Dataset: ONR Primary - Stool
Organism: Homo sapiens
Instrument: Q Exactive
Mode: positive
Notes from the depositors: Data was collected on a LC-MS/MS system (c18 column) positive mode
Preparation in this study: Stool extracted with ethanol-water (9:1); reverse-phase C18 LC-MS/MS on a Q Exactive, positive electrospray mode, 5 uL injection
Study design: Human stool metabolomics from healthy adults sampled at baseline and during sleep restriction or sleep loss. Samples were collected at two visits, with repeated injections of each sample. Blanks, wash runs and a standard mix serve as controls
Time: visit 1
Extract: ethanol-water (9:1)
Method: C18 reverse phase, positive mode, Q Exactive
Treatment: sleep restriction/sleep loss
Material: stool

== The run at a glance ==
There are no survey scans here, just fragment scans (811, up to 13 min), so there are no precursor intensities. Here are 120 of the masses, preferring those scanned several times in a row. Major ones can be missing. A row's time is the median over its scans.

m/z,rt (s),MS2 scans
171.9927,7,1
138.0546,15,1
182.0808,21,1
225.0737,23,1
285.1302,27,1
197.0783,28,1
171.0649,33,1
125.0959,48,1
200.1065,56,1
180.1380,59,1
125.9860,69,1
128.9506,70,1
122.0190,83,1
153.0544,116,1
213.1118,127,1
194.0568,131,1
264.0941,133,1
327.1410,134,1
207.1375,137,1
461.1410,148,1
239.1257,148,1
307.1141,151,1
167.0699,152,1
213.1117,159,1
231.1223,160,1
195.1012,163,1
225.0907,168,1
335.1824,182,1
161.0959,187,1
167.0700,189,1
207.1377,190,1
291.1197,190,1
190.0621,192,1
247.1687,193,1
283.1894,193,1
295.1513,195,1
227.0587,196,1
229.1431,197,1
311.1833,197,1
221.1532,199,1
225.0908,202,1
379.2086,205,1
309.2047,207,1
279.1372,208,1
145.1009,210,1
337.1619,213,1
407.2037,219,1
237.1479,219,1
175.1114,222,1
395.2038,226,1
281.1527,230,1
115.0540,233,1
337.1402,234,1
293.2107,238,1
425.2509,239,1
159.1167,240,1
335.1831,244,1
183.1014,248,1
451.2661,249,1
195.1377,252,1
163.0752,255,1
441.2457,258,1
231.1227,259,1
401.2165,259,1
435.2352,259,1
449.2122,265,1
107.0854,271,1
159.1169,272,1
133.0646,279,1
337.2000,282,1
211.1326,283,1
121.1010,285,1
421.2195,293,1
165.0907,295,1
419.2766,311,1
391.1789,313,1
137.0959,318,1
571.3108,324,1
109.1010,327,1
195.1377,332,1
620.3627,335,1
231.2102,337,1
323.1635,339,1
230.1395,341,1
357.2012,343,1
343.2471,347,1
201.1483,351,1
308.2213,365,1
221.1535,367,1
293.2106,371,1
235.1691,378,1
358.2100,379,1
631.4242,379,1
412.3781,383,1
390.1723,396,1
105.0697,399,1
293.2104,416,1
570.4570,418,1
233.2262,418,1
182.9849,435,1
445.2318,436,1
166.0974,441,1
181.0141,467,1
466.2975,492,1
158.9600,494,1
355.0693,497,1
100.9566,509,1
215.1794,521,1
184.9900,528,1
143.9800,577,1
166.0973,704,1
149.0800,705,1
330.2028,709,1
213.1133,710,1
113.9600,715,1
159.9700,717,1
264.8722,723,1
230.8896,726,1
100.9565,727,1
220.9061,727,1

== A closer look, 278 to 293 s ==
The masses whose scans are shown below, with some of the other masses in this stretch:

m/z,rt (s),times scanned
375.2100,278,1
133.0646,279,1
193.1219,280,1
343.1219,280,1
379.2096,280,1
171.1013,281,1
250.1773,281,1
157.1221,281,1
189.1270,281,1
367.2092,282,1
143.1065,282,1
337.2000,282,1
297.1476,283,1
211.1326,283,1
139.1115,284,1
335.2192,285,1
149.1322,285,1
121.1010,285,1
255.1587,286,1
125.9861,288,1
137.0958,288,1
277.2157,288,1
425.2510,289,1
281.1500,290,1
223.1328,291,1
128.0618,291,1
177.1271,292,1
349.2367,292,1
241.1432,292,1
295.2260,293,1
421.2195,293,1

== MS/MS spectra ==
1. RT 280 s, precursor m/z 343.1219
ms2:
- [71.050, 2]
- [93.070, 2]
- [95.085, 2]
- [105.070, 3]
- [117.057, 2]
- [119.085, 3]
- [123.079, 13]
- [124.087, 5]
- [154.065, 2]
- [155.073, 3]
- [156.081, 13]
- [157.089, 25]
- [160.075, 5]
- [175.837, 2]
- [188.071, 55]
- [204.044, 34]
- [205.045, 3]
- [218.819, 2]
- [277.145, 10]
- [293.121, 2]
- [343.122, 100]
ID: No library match. Formula candidates: C17H19N4O2S+ 0.69. If right, neutral C17H18N4O2S, [M+H]+. If C17H19N4O2S+: fragments: 277.145 C17H17N4+, 188.071 C11H10NO2+, 160.075 C10H10NO+, 156.081 C11H10N+, 154.065 C11H8N+, 124.087 C6H10N3+, 119.085 C9H11+, 105.070 C8H9+, 71.050 C4H7O+.

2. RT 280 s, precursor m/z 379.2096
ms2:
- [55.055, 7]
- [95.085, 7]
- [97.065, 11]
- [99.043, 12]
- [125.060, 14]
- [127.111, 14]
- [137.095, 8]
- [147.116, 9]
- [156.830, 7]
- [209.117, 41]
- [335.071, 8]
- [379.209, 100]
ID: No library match. Formula candidates: C21H31O6+ 0.21. Fragments with one fitting formula: 147.116 C11H15+, 127.111 C8H15O+, 125.060 C7H9O2+, 97.065 C6H9O+, 95.085 C7H11+, 55.055 C4H7+.

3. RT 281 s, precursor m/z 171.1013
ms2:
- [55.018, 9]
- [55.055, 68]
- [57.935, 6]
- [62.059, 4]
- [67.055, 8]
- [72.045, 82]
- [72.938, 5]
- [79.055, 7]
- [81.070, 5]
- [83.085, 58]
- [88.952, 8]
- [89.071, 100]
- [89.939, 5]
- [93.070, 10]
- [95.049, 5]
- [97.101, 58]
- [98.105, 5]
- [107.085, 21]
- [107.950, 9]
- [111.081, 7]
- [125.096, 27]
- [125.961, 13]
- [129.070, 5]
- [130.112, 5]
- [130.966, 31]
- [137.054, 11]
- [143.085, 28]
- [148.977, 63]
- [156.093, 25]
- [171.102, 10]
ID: Ion formula probably C9H15O3+. This ion alone may not settle the call.

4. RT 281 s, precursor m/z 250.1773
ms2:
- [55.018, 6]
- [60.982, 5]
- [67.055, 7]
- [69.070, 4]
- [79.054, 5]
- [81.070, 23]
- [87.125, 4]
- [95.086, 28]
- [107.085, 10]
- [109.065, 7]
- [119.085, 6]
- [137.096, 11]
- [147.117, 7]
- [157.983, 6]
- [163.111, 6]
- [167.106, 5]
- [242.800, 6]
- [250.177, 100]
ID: Ion C13H25NNaO2+, likely [M+Na]+ of C13H25NO2; structure open. This ion alone may not settle the call.
Peak formulas, by exact mass: 250.177: C13H25NNaO2+ precursor; 167.106: C10H15O2+; 163.111: C11H15O+; 147.117: C11H15+; 137.096: C9H13O+; 119.085: C9H11+; 109.065: C7H9O+; 107.085: C8H11+; 95.086: C7H11+ (loss of C6H14NNaO2); 81.070: C6H9+ (loss of C7H16NNaO2); 79.054: C6H7+; 69.070: C5H9+ (loss of C8H16NNaO2); 67.055: C5H7+ (loss of C8H18NNaO2); 55.018: C3H3O+ (loss of C10H22NNaO)

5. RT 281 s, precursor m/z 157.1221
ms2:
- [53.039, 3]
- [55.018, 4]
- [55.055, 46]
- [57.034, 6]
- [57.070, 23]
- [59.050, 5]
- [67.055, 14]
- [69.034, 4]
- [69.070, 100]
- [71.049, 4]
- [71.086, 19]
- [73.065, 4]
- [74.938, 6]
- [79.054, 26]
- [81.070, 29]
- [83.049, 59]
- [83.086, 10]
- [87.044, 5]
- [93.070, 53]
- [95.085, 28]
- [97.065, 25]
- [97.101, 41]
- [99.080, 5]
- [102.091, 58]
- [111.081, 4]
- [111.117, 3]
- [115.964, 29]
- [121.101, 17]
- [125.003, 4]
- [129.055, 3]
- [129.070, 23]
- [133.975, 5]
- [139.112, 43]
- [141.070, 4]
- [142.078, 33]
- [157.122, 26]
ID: Ion C9H17O2+, likely [M+H]+ of C9H16O2; structure open.
Peak formulas, by exact mass: 157.122: C9H17O2+ precursor; 139.112: C9H15O+ (loss of H2O); 121.101: C9H13+ (loss of 2 H2O); 99.080: C6H11O+ (loss of C3H6O); 97.101: C7H13+ (loss of C2H4O2); 97.065: C6H9O+ (loss of C3H8O); 95.085: C7H11+ (loss of C2H6O2); 93.070: C7H9+; 87.044: C4H7O2+ (loss of C5H10); 83.086: C6H11+ (loss of C3H6O2); 83.049: C5H7O+ (loss of C4H10O); 81.070: C6H9+ (loss of C3H8O2); 79.054: C6H7+; 73.065: C4H9O+ (loss of C5H8O); 71.086: C5H11+ (loss of C4H6O2); 69.070: C5H9+ (loss of C4H8O2); 67.055: C5H7+ (loss of C4H10O2); 59.050: C3H7O+ (loss of C6H10O); 57.070: C4H9+ (loss of C5H8O2); 57.034: C3H5O+ (loss of C6H12O); 55.055: C4H7+ (loss of C5H10O2)
Chance of each structure for C9H16O2 [M+H]+: Delta-nonalactone, CCCCC1CCCC(=O)O1, p=14%; -Nonanolactone, CCCCCC1CCC(=O)O1, p=14%; 3-Methyl-4-octanolide, CCCCC1OC(=O)CC1C, p=5%; 4-Hydroxynonenal, CCCCCC(O)C=CC=O, p=3%; not listed, p=64%

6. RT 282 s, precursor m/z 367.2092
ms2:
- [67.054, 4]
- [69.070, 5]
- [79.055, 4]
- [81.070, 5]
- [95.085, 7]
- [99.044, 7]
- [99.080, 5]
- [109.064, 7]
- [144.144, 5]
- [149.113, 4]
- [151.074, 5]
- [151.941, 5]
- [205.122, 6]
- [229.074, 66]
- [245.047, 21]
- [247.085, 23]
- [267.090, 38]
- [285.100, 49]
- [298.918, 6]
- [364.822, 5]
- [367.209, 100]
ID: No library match. No confident formula. Fragments with one fitting formula: 109.064 C7H9O+, 99.080 C6H11O+, 99.044 C5H7O2+, 95.085 C7H11+, 81.070 C6H9+, 79.055 C6H7+, 69.070 C5H9+, 67.054 C5H7+.

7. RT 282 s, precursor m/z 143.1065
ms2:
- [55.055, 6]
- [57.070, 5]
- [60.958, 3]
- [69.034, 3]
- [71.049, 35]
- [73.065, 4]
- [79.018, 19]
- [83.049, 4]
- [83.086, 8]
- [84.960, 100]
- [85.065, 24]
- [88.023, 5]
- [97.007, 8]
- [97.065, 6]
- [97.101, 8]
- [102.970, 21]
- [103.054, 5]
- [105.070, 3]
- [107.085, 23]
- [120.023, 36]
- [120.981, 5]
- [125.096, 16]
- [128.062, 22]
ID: Ion formula C8H15O2+; adduct and structure open. Much of the strong signal is not assigned to this ion.

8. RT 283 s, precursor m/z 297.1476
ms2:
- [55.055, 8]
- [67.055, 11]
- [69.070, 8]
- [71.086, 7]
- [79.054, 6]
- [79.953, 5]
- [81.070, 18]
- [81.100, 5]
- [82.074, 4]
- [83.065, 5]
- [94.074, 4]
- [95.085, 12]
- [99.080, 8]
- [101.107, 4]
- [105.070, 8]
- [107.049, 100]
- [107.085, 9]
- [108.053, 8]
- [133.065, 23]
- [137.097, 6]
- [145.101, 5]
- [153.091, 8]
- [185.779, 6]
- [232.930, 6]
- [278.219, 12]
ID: Ion C19H21O3+, likely [M+H]+ of C19H20O3; structure open.
Peak formulas, by exact mass: 153.091: C9H13O2+ (loss of C10H8O); 145.101: C11H13+ (loss of C8H8O3); 137.097: C9H13O+ (loss of C10H8O2); 133.065: C9H9O+ (loss of C10H12O2); 107.085: C8H11+ (loss of C11H10O3); 107.049: C7H7O+ (loss of C12H14O2); 105.070: C8H9+ (loss of C11H12O3); 99.080: C6H11O+ (loss of C13H10O2); 95.085: C7H11+; 81.070: C6H9+; 79.054: C6H7+; 71.086: C5H11+; 69.070: C5H9+; 67.055: C5H7+; 55.055: C4H7+
Chance of each structure for C19H20O3 [M+H]+: Platyphyllenone, O=C(C=CCCc1ccc(O)cc1)CCc1ccc(O)cc1, p=20%; not listed, p=80%

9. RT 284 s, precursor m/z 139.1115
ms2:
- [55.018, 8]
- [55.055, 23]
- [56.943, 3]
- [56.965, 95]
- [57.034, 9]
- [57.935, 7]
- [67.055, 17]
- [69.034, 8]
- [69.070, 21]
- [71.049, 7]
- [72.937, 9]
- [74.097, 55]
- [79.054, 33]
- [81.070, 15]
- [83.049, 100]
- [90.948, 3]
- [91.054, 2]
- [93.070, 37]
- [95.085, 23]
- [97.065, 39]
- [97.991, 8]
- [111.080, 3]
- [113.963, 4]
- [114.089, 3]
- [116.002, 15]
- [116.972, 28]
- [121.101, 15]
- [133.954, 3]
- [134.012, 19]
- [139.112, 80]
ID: Comes out with scan 5, and together they fit one molecule, C9H16O2, as [M+H]+ there and [M+H-H2O]+ here. That would make the ion C9H15O+.
Peak formulas, by exact mass: 139.112: C9H15O+ precursor; 121.101: C9H13+ (loss of H2O); 97.065: C6H9O+ (loss of C3H6); 95.085: C7H11+ (loss of C2H4O); 93.070: C7H9+ (loss of C2H6O); 83.049: C5H7O+ (loss of C4H8); 81.070: C6H9+ (loss of C3H6O); 79.054: C6H7+ (loss of C3H8O); 71.049: C4H7O+ (loss of C5H8); 69.070: C5H9+ (loss of C4H6O); 69.034: C4H5O+ (loss of C5H10); 67.055: C5H7+ (loss of C4H8O); 57.034: C3H5O+ (loss of C6H10); 55.055: C4H7+ (loss of C5H8O); 55.018: C3H3O+ (loss of C6H12)
Chance of each structure for C9H14O [M+H]+: 2,4-Nonadienal, CCCCC=CC=CC=O, p=40%; 7-methylocta-2,4-dienal, CC(C)CC=CC=CC=O, p=3%; not listed, p=57%

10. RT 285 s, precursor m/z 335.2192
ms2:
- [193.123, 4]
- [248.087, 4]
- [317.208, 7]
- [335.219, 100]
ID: Ion formula probably C18H32NaO4+.

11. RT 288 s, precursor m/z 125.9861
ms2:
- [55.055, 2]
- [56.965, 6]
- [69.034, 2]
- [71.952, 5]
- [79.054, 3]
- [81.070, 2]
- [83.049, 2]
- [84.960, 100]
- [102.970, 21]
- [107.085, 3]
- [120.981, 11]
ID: Likely calcium adduct ion: CaC3H4NO2+.

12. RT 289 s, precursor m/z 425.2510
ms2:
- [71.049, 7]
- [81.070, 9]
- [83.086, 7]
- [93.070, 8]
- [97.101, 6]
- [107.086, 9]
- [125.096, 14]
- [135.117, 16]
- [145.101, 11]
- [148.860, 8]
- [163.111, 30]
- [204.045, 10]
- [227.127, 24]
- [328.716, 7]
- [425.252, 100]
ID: Ion formula probably C23H37O7+. This scan alone may not settle the call.
Peak formulas, by exact mass: 425.252: C23H37O7+ precursor; 227.127: C12H19O4+ (loss of C11H18O3); 163.111: C11H15O+; 145.101: C11H13+; 135.117: C10H15+; 125.096: C8H13O+; 107.086: C8H11+; 97.101: C7H13+; 93.070: C7H9+; 83.086: C6H11+; 81.070: C6H9+; 71.049: C4H7O+

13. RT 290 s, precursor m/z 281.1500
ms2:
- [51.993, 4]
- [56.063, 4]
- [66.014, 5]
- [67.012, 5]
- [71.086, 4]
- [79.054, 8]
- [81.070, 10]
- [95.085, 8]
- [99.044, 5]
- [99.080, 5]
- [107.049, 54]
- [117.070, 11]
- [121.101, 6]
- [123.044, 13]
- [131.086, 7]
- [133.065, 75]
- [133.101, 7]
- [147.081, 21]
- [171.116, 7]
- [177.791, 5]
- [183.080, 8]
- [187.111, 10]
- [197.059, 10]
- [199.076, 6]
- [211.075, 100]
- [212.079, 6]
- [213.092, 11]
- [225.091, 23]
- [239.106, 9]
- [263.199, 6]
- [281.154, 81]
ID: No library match. No confident formula. Fragments with one fitting formula: 133.101 C10H13+, 123.044 C7H7O2+, 121.101 C9H13+, 117.070 C9H9+, 107.049 C7H7O+, 99.080 C6H11O+, 95.085 C7H11+, 81.070 C6H9+, 79.054 C6H7+.

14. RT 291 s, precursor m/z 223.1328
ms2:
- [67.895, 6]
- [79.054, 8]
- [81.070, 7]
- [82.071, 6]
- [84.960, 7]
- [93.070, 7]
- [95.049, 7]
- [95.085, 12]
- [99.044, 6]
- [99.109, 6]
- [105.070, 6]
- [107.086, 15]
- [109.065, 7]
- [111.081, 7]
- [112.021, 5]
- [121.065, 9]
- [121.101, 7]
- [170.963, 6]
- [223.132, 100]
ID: Ion formula C13H19O3+; adduct and structure open.
Peak formulas, by exact mass: 223.132: C13H19O3+ precursor; 121.101: C9H13+ (loss of C4H6O3); 121.065: C8H9O+ (loss of C5H10O2); 111.081: C7H11O+ (loss of C6H8O2); 109.065: C7H9O+ (loss of C6H10O2); 107.086: C8H11+ (loss of C5H8O3); 105.070: C8H9+ (loss of C5H10O3); 99.044: C5H7O2+ (loss of C8H12O); 95.085: C7H11+ (loss of C6H8O3); 95.049: C6H7O+ (loss of C7H12O2); 93.070: C7H9+ (loss of C6H10O3); 81.070: C6H9+ (loss of C7H10O3); 79.054: C6H7+ (loss of C7H12O3)
Chance of each structure for C13H18O3 [M+H]+: CC(=O)OC1CCCC2=CC(=O)CCC21C, p=6%; C=C1CC2(C)C(=O)CCCC23OCCC1O3, p=4%; not listed, p=90%

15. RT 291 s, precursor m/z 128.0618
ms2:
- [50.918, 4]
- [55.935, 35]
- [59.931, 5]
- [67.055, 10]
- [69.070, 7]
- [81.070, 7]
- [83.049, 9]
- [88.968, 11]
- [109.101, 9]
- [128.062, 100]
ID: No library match. No confident formula. Fragments with one fitting formula: 67.055 C5H7+.

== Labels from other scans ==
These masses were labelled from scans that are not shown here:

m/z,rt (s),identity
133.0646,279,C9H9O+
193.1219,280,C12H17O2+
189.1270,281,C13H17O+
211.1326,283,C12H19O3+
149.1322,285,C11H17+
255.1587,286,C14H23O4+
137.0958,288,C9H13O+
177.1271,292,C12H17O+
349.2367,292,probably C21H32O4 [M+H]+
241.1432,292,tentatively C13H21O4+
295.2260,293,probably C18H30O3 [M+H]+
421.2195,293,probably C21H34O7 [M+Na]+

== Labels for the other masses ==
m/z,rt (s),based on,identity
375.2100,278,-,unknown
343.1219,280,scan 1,unknown
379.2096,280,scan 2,unknown
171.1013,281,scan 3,tentatively C9H15O3+
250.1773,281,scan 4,probably C13H25NO2 [M+Na]+
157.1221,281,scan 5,probably C9H16O2 [M+H]+
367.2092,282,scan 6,unknown
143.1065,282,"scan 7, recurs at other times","probably C8H15O2+ (the spectrum may be mixed) (perhaps background, or a peak's tail)"
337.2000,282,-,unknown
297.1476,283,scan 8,probably C19H20O3 [M+H]+
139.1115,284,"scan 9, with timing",probably [M+H-H2O]+ of the molecule that gives 157.1221 (C9H16O2)
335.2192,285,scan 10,tentatively C18H32NaO4+
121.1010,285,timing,probably [M+H-2H2O]+ of the molecule that gives 157.1221 (C9H16O2)
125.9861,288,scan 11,probably a calcium adduct ion
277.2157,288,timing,probably [M+H-H2O]+ of the molecule that gives 295.2260 (C18H30O3)
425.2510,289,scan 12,tentatively C23H37O7+
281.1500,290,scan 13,unknown
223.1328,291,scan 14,C13H19O3+
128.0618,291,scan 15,unknown

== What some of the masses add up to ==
- At 281 s, 3 masses probably come from one molecule, C9H16O2: 157.1221 [M+H]+, 139.1115 [M+H-H2O]+ and 121.1010 [M+H-2H2O]+.
- At 293 s, 2 masses probably come from one molecule, C18H30O3: 295.2260 [M+H]+ and 277.2157 [M+H-H2O]+.